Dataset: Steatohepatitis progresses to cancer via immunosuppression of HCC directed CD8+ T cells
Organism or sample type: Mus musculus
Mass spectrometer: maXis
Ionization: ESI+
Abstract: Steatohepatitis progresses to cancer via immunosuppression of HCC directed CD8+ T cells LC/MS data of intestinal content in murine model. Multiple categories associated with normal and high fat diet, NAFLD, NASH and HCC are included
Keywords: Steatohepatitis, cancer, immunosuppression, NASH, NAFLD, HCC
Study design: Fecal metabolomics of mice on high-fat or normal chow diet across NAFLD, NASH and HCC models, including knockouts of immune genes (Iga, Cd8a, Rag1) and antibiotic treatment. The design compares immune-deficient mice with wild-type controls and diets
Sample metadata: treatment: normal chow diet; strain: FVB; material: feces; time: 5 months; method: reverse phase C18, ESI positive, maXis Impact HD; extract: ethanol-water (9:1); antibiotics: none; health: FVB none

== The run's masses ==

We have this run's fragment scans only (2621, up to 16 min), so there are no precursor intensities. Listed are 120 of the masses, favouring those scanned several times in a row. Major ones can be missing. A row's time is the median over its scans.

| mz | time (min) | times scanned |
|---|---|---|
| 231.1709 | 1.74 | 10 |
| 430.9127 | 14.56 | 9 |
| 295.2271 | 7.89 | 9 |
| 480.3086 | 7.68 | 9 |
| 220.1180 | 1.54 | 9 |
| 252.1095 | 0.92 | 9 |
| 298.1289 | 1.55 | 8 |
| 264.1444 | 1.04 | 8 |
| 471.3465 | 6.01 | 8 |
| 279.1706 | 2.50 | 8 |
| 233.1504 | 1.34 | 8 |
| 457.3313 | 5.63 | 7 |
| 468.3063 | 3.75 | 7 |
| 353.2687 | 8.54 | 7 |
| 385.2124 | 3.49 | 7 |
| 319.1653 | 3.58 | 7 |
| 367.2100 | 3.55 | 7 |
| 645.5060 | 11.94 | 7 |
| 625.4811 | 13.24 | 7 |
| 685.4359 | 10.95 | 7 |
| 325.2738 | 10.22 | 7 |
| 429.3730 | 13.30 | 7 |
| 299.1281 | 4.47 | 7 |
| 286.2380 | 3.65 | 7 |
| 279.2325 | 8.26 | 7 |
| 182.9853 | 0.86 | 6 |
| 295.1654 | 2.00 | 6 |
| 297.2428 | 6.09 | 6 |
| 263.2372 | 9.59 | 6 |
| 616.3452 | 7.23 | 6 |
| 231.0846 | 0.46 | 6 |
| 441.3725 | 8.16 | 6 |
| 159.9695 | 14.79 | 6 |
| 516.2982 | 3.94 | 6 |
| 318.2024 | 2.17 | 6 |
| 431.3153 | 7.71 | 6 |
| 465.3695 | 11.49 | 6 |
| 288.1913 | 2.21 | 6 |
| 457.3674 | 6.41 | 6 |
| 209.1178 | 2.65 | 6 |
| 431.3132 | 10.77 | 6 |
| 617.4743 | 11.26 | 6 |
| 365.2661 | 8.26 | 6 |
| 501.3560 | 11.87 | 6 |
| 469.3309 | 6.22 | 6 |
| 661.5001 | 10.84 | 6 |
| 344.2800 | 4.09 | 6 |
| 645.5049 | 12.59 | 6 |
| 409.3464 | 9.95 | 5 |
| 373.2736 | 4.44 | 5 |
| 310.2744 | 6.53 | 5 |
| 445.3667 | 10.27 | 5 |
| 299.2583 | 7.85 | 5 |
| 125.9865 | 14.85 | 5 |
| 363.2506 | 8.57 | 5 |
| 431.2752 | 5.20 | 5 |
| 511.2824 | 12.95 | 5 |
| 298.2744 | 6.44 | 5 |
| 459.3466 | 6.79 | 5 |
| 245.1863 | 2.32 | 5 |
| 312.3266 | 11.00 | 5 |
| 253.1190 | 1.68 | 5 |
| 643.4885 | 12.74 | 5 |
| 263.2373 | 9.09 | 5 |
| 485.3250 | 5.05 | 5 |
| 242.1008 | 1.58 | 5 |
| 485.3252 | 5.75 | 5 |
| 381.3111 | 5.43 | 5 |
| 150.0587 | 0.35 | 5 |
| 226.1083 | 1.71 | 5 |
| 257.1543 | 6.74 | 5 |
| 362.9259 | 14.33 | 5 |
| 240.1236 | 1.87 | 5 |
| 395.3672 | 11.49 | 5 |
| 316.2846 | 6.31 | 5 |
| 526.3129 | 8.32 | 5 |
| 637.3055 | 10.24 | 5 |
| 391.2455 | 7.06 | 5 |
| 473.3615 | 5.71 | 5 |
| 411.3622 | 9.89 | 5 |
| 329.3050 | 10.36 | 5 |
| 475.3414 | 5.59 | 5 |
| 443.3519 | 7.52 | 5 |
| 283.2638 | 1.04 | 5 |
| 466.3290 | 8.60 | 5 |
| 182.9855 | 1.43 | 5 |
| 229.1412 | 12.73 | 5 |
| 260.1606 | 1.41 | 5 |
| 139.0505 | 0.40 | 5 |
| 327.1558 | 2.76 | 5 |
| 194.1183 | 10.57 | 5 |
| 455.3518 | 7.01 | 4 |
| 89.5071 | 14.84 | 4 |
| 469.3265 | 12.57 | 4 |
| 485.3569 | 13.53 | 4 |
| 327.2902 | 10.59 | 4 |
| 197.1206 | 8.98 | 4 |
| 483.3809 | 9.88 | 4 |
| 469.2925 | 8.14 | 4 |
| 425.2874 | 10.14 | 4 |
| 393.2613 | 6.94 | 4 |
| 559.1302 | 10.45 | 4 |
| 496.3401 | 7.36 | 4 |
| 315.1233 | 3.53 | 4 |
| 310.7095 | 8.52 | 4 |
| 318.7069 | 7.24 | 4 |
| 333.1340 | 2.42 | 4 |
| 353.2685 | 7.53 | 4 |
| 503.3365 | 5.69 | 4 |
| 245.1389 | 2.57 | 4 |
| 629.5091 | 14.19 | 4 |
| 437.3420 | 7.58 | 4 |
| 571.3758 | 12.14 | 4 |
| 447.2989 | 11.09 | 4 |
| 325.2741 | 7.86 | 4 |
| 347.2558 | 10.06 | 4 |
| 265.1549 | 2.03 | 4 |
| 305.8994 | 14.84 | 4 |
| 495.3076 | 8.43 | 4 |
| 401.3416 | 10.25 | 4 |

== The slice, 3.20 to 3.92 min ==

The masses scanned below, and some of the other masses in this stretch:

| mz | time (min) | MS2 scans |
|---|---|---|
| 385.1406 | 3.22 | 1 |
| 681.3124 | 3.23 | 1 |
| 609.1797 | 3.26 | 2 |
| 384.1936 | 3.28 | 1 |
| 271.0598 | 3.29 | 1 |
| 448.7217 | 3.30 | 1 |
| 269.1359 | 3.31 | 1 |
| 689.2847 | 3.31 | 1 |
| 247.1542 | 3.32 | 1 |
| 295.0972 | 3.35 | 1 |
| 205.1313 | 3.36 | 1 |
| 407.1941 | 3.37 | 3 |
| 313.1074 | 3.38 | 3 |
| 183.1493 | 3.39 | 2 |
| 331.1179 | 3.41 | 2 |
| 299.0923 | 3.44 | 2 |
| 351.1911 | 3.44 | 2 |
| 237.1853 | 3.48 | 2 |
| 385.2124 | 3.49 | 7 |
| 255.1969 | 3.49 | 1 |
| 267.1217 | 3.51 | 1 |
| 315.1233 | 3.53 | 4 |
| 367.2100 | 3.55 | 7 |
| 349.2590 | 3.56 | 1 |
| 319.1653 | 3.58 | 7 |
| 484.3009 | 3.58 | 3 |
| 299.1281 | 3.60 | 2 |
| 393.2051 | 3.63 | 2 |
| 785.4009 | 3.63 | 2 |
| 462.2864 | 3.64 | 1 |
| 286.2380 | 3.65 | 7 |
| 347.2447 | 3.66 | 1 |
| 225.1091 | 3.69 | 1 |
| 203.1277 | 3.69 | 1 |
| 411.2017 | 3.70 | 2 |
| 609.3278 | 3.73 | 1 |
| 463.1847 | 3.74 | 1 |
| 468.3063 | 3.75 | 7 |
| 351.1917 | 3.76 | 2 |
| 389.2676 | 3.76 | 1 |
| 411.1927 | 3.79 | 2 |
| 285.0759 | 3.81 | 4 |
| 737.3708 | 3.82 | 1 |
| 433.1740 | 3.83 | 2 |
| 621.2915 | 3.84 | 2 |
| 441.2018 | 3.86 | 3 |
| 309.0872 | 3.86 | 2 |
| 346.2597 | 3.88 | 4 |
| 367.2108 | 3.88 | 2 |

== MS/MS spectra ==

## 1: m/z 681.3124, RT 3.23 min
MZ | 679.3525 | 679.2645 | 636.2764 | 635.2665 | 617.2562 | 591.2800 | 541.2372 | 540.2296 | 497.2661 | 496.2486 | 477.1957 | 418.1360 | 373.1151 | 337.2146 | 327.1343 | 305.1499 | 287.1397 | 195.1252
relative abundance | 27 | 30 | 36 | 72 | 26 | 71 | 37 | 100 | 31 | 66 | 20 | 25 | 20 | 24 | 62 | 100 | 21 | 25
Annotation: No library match. No confident formula.

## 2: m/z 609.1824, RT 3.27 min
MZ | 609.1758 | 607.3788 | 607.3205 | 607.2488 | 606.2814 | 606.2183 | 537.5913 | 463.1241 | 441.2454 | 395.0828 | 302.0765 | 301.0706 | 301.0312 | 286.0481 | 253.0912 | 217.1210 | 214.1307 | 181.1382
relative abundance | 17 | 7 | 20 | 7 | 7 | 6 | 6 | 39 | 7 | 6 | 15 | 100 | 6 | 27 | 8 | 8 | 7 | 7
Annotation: Tentatively Diosmin, COc1ccc(-c2cc(=O)c3c(O)cc(OC4OC(COC5OC(C)C(O)C(O)C5O)C(O)C(O)C4O)cc3o2)cc1O or a related isomer (C28H32O15, [M+H]+). Class: Flavonoids.
Annotated peaks: m/z 253.0912 C9H17O8+ | m/z 286.0481 C15H10O6+• | m/z 301.0706 C16H13O6+ | m/z 395.0828 C14H19O13+ | m/z 463.1241 C22H23O11+ | m/z 609.1758 C28H33O15+ (precursor)
Chance of each structure for C28H32O15 [M+H]+: Diosmin, COc1ccc(-c2cc(=O)c3c(O)cc(OC4OC(COC5OC(C)C(O)C(O)C5O)C(O)C(O)C4O)cc3o2)cc1O: 0.22 | none of these: 0.78

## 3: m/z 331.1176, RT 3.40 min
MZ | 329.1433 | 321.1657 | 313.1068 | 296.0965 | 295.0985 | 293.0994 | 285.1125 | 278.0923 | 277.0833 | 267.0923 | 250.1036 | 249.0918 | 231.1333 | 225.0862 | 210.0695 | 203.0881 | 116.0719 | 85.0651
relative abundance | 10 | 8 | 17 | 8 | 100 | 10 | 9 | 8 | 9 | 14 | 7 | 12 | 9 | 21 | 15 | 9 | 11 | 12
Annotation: Best ion formula, uncertain: C18H19O6+.

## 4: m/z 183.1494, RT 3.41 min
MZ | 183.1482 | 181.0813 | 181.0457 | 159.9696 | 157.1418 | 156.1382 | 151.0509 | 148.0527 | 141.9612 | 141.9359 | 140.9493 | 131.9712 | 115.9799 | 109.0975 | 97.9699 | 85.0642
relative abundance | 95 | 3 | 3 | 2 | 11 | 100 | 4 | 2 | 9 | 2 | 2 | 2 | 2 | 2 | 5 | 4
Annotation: C10H19N2O+; most likely C10H18N2O as [M+H]+. No structure assigned.
Annotated peaks: m/z 85.0642 C5H9O+ | m/z 156.1382 C9H18NO+ | m/z 183.1482 C10H19N2O+ (precursor)

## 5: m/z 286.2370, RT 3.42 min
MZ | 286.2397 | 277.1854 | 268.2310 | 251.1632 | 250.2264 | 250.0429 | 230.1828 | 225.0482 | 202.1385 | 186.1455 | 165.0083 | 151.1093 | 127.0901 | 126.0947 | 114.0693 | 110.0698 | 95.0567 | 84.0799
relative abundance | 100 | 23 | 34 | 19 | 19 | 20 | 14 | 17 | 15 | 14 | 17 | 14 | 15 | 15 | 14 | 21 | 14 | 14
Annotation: Best ion formula, uncertain: C16H32NO3+. A better scan would help confirm this. Much of the strong signal is not assigned to this ion.

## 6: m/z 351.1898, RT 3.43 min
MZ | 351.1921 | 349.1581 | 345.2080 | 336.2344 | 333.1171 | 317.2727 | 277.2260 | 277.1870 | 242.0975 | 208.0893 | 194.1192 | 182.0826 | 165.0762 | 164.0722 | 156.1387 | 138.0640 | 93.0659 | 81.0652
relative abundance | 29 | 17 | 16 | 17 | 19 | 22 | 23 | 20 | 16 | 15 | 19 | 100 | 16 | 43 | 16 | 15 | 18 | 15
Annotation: Best ion formula, uncertain: C18H27N2O5+. A better scan would help confirm this.

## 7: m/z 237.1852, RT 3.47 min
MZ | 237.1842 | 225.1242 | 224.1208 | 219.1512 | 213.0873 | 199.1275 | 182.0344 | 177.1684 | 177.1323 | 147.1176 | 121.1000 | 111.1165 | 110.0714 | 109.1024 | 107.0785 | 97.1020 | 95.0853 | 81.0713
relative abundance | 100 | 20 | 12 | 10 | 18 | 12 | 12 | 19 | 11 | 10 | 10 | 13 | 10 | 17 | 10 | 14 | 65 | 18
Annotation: Composition C15H25O2+; not identified further.

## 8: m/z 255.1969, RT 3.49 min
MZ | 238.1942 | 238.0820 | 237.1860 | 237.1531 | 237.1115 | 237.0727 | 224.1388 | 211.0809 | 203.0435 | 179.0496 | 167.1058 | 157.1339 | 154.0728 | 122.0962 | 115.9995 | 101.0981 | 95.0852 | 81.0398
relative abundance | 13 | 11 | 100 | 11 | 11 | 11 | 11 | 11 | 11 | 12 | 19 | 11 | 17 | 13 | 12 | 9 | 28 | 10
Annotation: Best ion formula, uncertain: C15H27O3+. A better scan would help confirm this.

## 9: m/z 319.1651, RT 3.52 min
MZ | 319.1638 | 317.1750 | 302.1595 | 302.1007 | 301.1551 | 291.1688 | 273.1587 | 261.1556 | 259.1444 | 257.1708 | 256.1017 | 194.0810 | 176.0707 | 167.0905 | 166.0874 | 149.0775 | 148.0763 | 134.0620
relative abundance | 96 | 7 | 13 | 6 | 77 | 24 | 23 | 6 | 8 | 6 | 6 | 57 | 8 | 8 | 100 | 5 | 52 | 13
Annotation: C17H23N2O4+; most likely C17H22N2O4 as [M+H]+. No structure assigned. A better scan would help confirm this.
Annotated peaks: m/z 148.0763 C9H10NO+ | m/z 166.0874 C9H12NO2+ | m/z 176.0707 C10H10NO2+ | m/z 194.0810 C10H12NO3+ | m/z 259.1444 C15H19N2O2+ | m/z 301.1551 C17H21N2O3+ | m/z 319.1638 C17H23N2O4+ (precursor)
Chance of each structure for C17H22N2O4 [M+H]+: CCc1c(Cc2[nH]c(C(=O)O)c(C)c2CC)[nH]c(C(=O)O)c1C: 0.11 | none of these: 0.89

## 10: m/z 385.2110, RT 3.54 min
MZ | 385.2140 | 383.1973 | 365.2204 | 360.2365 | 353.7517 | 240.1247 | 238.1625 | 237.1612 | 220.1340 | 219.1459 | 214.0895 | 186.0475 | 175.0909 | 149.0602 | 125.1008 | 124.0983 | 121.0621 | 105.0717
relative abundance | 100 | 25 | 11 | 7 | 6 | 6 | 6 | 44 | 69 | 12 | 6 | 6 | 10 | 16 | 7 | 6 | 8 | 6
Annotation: Composition C22H29N2O4+; not identified further. A better scan would help confirm this.
Annotated peaks: m/z 149.0602 C9H9O2+ | m/z 220.1340 C13H18NO2+ | m/z 237.1612 C13H21N2O2+ | m/z 385.2140 C22H29N2O4+ (precursor)

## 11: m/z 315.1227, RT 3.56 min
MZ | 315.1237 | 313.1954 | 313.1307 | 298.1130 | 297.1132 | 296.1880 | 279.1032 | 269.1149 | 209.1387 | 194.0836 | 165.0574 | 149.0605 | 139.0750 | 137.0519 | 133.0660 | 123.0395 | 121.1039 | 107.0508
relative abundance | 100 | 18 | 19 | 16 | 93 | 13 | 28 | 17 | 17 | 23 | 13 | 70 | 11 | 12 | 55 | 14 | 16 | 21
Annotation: C18H19O5+; most likely C18H18O5 as [M+H]+. No structure assigned.

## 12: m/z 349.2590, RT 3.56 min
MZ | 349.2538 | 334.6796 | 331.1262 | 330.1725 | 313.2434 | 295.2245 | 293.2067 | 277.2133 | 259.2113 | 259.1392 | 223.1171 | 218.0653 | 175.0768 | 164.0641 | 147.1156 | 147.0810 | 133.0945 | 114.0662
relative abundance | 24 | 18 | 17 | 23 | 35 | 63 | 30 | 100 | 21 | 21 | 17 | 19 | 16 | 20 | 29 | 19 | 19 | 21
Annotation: Composition C18H37O6+; not identified further. A better scan would help confirm this. Much of the strong signal is not assigned to this ion.

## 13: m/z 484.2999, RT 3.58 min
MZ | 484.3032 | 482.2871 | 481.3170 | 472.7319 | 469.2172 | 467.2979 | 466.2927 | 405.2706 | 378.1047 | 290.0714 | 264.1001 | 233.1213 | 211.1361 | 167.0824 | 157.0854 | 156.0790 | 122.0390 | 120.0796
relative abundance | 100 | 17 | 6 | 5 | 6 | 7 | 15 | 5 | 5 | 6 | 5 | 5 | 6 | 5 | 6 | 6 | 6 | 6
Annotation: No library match. Candidate ion formulas, none certain: C24H42N3O7+, score 0.09.

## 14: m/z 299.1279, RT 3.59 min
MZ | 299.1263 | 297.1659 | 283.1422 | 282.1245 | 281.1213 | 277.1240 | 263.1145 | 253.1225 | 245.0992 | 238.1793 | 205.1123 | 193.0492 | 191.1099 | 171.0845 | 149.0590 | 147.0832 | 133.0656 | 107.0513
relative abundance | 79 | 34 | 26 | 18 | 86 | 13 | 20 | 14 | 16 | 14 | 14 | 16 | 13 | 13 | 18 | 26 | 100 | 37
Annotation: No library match. No confident formula. Losses from the precursor: CH2O2 to 253.1225.

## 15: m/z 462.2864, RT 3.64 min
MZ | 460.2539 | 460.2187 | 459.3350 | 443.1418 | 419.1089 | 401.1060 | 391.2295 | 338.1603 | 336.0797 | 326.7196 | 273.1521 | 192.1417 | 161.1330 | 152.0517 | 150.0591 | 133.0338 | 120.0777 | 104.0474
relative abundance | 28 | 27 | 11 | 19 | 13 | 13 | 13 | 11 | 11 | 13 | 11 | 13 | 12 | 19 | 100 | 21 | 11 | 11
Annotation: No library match. No confident formula. Fragments with one fitting formula: 161.1330 C12H17+.

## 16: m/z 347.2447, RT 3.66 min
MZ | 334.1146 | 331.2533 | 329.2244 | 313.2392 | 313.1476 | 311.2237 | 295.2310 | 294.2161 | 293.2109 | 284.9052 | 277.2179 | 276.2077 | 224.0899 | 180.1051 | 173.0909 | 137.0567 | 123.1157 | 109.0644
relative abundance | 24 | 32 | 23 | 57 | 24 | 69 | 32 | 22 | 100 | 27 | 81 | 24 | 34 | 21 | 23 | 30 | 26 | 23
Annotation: Best ion formula, uncertain: C18H35O6+. A better scan would help confirm this. Much of the strong signal is not assigned to this ion.

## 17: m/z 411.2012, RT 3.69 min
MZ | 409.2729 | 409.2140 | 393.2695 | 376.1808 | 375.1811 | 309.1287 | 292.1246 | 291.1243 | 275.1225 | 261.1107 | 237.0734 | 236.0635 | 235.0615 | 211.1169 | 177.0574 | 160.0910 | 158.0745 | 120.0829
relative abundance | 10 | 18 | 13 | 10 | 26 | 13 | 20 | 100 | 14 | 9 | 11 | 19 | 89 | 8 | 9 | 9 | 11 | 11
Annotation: C21H31O8+; most likely C21H30O8 as [M+H]+. No structure assigned.
Annotated peaks: m/z 211.1169 C8H19O6+ | m/z 235.0615 C12H11O5+ | m/z 291.1243 C16H19O5+ | m/z 375.1811 C21H27O6+

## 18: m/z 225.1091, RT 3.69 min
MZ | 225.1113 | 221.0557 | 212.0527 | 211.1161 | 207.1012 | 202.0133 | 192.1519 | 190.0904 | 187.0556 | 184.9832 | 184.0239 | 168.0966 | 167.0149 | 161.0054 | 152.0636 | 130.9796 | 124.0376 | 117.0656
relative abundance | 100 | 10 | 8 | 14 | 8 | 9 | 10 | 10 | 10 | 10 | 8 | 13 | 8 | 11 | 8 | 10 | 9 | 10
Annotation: Composition C10H18NaO4+; not identified further. This ion alone may not settle the call.

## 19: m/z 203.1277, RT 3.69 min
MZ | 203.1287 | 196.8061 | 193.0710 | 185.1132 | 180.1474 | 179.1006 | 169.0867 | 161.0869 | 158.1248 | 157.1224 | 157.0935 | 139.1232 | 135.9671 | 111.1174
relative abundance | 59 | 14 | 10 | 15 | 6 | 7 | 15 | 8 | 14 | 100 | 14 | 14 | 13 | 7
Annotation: Composition C10H19O4+; not identified further.
Annotated peaks: m/z 111.1174 C8H15+ | m/z 157.1224 C9H17O2+ | m/z 169.0867 C9H13O3+ | m/z 203.1287 C10H19O4+ (precursor)
Chance of each structure for C10H18O4 [M+H]+: 2,2,5,5-tetramethylhexanedioic acid, CC(C)(CCC(C)(C)C(=O)O)C(=O)O: 0.13 | none of these: 0.87

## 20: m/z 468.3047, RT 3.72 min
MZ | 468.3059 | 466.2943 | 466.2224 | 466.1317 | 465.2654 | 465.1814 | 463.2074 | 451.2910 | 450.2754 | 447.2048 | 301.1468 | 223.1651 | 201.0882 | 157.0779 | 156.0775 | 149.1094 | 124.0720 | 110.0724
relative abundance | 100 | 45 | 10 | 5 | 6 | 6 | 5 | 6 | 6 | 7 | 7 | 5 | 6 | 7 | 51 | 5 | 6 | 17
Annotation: Best ion formula, uncertain: C24H42N3O6+. A better scan would help confirm this.

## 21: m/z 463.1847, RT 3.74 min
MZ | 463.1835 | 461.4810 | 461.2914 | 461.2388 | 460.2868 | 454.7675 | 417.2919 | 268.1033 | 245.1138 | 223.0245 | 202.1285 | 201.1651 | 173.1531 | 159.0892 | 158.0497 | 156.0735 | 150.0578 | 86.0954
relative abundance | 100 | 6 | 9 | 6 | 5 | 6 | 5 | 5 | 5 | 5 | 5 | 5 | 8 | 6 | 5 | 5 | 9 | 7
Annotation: Composition C24H28N2NaO6+; not identified further. This ion alone may not settle the call.

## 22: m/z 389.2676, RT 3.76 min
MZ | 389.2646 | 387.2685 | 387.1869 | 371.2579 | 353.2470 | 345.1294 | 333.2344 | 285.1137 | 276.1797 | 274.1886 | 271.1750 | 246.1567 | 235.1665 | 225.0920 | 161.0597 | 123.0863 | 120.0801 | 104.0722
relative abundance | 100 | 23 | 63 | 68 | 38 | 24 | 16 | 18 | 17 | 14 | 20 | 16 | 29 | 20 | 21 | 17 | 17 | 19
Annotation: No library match. No confident formula. Losses from the precursor: H2O to 371.2579, 2 H2O to 353.2470. Fragments with one fitting formula: 120.0801 C8H10N+.

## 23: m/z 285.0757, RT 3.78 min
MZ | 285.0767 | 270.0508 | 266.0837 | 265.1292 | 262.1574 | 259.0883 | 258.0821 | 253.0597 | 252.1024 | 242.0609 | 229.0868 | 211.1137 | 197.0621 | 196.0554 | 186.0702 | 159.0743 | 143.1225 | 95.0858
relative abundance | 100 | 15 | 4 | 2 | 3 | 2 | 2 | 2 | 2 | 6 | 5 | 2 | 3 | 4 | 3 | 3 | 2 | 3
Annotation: Composition C16H13O5+; not identified further.

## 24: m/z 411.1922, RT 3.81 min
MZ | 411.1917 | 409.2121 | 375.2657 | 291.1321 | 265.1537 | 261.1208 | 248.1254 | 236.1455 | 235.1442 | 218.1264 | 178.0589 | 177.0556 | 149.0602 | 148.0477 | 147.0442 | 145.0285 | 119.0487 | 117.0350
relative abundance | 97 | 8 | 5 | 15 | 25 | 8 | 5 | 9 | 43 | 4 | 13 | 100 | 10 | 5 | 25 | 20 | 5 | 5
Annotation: Tentatively COc1cc(C=CC(=O)NCCCCNC(=O)C=Cc2ccc(O)cc2)ccc1O (C23H26N2O5, [M+H]+). Class: Cinnamic acids and derivatives.
Annotated peaks: m/z 119.0487 C8H7O+ | m/z 145.0285 C9H5O2+ | m/z 147.0442 C9H7O2+ | m/z 149.0602 C9H9O2+ | m/z 177.0556 C10H9O3+ | m/z 235.1442 C13H19N2O2+ | m/z 411.1917 C23H27N2O5+ (precursor)
Chance of each structure for C23H26N2O5 [M+H]+: COc1cc(C=CC(=O)NCCCCNC(=O)C=Cc2ccc(O)cc2)ccc1O: 0.68 | Coumaroyl feruloylputrescine, COc1cc(C=CC(=O)N(CCCCN)C(=O)C=Cc2ccc(O)cc2)ccc1O: 0.04 | none of these: 0.28

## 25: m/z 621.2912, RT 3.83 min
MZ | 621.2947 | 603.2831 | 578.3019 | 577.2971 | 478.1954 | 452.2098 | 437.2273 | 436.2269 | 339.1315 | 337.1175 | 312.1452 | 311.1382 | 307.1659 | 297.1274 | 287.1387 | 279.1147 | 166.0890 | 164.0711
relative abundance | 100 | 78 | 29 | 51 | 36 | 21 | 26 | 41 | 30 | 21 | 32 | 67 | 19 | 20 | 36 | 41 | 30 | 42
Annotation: C33H41N4O8+; most likely C33H40N4O8 as [M+H]+. No structure assigned. Class: Tetrapyrroles and derivatives.
Annotated peaks: m/z 164.0711 C9H10NO2+ | m/z 287.1387 C16H19N2O3+ | m/z 297.1274 C22H17O+ | m/z 307.1659 C16H23N2O4+ | m/z 311.1382 C18H19N2O3+ | m/z 312.1452 C15H22NO6+ | m/z 337.1175 C19H17N2O4+ | m/z 436.2269 C30H30NO2+ | m/z 437.2273 C22H33N2O7+ | m/z 452.2098 C29H28N2O3+• | m/z 603.2831 C33H39N4O7+ | m/z 621.2947 C33H41N4O8+ (precursor)

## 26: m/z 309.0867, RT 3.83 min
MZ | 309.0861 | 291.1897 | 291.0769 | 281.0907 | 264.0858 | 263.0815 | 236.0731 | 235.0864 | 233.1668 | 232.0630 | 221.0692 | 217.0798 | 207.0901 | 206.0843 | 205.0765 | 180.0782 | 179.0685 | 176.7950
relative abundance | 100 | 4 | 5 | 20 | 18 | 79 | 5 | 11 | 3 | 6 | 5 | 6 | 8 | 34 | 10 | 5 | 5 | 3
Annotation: [M+H]+ of C17H12N2O4, probably Flazin, O=C(O)c1cc2c([nH]c3ccccc32)c(-c2ccc(CO)o2)n1. Class: Harmala alkaloids.
Annotated peaks: m/z 205.0765 C14H9N2+ | m/z 206.0843 C14H10N2+• | m/z 235.0864 C15H11N2O+ | m/z 263.0815 C16H11N2O2+ | m/z 291.0769 C17H11N2O3+ | m/z 309.0861 C17H13N2O4+ (precursor)
Chance of each structure for C17H12N2O4 [M+H]+: Flazin, O=C(O)c1cc2c([nH]c3ccccc32)c(-c2ccc(CO)o2)n1: 0.79 | none of these: 0.21

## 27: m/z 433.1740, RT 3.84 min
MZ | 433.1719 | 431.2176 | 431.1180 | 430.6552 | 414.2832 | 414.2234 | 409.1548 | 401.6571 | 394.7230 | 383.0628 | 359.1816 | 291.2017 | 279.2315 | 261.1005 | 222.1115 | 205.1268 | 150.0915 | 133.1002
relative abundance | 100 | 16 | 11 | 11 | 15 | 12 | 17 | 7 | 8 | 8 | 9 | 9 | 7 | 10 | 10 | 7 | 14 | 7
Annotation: Elutes with scan 24, and together they fit one molecule, C23H26N2O5, as [M+H]+ there and [M+Na]+ here. That would make the ion C23H26N2NaO5+.

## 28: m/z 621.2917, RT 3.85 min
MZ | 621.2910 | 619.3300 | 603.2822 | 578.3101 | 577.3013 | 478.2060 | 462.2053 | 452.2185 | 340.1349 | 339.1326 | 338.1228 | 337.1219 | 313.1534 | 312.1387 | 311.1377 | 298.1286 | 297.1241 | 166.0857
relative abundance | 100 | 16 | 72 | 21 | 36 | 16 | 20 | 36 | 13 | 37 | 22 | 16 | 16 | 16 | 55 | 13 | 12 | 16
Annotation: C33H41N4O8+; most likely C33H40N4O8 as [M+H]+. No structure assigned. Class: Tetrapyrroles and derivatives.
Annotated peaks: m/z 166.0857 C9H12NO2+ | m/z 297.1241 C17H17N2O3+ | m/z 298.1286 C14H20NO6+ | m/z 311.1377 C15H21NO6+• | m/z 313.1534 C15H23NO6+• | m/z 337.1219 C24H17O2+ | m/z 339.1326 C16H21NO7+• | m/z 452.2185 C25H30N3O5+ | m/z 462.2053 C31H28NO3+ | m/z 478.2060 C22H30N4O8+• | m/z 577.3013 C32H41N4O6+ | m/z 603.2822 C33H39N4O7+ | m/z 621.2910 C33H41N4O8+ (precursor)

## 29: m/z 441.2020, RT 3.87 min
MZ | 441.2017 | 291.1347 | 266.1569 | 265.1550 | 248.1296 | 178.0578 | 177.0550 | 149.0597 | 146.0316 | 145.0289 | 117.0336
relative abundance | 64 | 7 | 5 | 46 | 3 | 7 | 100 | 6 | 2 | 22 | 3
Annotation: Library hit: Diferuloyl putrescine; C24H28N2O6; [M+H]+; COc1cc(C=CC(=O)NCCCCNC(=O)C=Cc2ccc(O)c(OC)c2)ccc1O. Stereochemistry is not determined. Compound class: Benzenoids / Phenols.
Annotated peaks: m/z 117.0336 C8H5O+ | m/z 145.0289 C9H5O2+ | m/z 149.0597 C9H9O2+ from *C=Cc1ccc(O)c(OC)c1 | m/z 177.0550 C10H9O3+ feruloyl acylium | m/z 248.1296 C14H18NO3+ from *CCCCNC(=O)C=Cc1ccc(O)c(OC)c1 | m/z 265.1550 C14H21N2O3+ from *NCCCCNC(=O)C=Cc1ccc(O)c(OC)c1 | m/z 291.1347 C15H19N2O4+ from *C(=O)NCCCCNC(=O)C=Cc1ccc(O)c(OC)c1 | m/z 441.2017 C24H29N2O6+ (precursor)

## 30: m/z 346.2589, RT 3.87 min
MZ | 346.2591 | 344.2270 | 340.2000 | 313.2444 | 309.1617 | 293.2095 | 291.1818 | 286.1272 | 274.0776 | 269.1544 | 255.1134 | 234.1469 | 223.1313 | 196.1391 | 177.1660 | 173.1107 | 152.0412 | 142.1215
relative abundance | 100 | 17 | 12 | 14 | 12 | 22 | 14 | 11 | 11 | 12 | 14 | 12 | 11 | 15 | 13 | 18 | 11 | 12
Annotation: Best ion formula, uncertain: C18H36NO5+. A better scan would help confirm this. Much of the strong signal is not assigned to this ion.

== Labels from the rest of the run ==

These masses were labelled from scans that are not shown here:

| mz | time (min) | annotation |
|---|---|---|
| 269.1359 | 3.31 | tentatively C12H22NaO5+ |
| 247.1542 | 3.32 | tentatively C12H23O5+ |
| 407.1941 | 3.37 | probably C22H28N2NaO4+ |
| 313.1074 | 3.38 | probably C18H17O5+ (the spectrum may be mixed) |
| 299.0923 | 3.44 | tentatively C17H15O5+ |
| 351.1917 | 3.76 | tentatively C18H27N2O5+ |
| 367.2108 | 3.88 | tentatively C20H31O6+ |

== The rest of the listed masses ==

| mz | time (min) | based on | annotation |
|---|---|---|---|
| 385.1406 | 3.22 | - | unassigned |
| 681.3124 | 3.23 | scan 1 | unassigned |
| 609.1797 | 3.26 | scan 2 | tentatively Diosmin or an isomer, C28H32O15 [M+H]+ |
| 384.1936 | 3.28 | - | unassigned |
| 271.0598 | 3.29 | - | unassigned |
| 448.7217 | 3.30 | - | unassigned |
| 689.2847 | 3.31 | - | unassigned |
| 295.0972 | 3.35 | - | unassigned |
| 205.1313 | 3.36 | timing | probably [M+Na]+ of the molecule that gives 183.1493 (C10H18N2O) |
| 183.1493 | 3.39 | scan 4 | probably C10H18N2O [M+H]+ |
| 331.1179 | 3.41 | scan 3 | tentatively C18H19O6+ |
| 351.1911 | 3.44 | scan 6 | tentatively C18H27N2O5+ |
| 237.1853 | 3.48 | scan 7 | probably C15H25O2+ |
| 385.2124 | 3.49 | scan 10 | probably C22H29N2O4+ |
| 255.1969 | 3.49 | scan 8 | tentatively C15H27O3+ |
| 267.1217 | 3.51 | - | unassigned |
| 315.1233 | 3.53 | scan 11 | probably C18H18O5 [M+H]+ |
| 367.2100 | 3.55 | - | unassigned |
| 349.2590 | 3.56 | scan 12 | probably C18H37O6+ (the spectrum may be mixed) |
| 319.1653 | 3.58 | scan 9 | probably C17H22N2O4 [M+H]+ |
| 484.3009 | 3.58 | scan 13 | unassigned |
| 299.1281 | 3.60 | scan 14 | unassigned |
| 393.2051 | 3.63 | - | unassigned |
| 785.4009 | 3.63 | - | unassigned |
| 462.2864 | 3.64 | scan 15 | unassigned |
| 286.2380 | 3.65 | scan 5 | tentatively C16H32NO3+ (the spectrum may be mixed) |
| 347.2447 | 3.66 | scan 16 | tentatively C18H35O6+ (the spectrum may be mixed) |
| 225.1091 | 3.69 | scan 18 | probably C10H18NaO4+ |
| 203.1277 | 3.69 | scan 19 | C10H19O4+ |
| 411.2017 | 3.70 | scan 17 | probably C21H30O8 [M+H]+ |
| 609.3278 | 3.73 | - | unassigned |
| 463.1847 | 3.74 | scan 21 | probably C24H28N2NaO6+ |
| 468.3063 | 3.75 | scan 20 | tentatively C24H42N3O6+ |
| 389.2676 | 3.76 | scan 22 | unassigned |
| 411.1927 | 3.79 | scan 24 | tentatively COc1cc(C=CC(=O)NCCCCNC(=O)C=Cc2ccc(O)cc2)ccc1O, C23H26N2O5 [M+H]+ |
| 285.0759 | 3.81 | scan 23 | probably C16H13O5+ |
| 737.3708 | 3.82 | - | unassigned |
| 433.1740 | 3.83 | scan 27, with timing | probably [M+Na]+ of the molecule that gives 411.1927 (C23H26N2O5) |
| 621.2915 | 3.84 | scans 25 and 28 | probably C33H40N4O8 [M+H]+ |
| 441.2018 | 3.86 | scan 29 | putatively Diferuloyl putrescine, C24H28N2O6 [M+H]+ |
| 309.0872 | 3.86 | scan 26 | likely Flazin, C17H12N2O4 [M+H]+ |
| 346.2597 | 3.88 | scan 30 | tentatively C18H36NO5+ (the spectrum may be mixed) |

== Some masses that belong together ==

- At 3.39 min, 2 masses probably come from one molecule, C10H18N2O: 183.1493 [M+H]+ and 205.1313 [M+Na]+.
- At 3.79 min, 2 masses probably come from one molecule, tentatively COc1cc(C=CC(=O)NCCCCNC(=O)C=Cc2ccc(O)cc2)ccc1O (C23H26N2O5): 411.1927 [M+H]+ and 433.1740 [M+Na]+.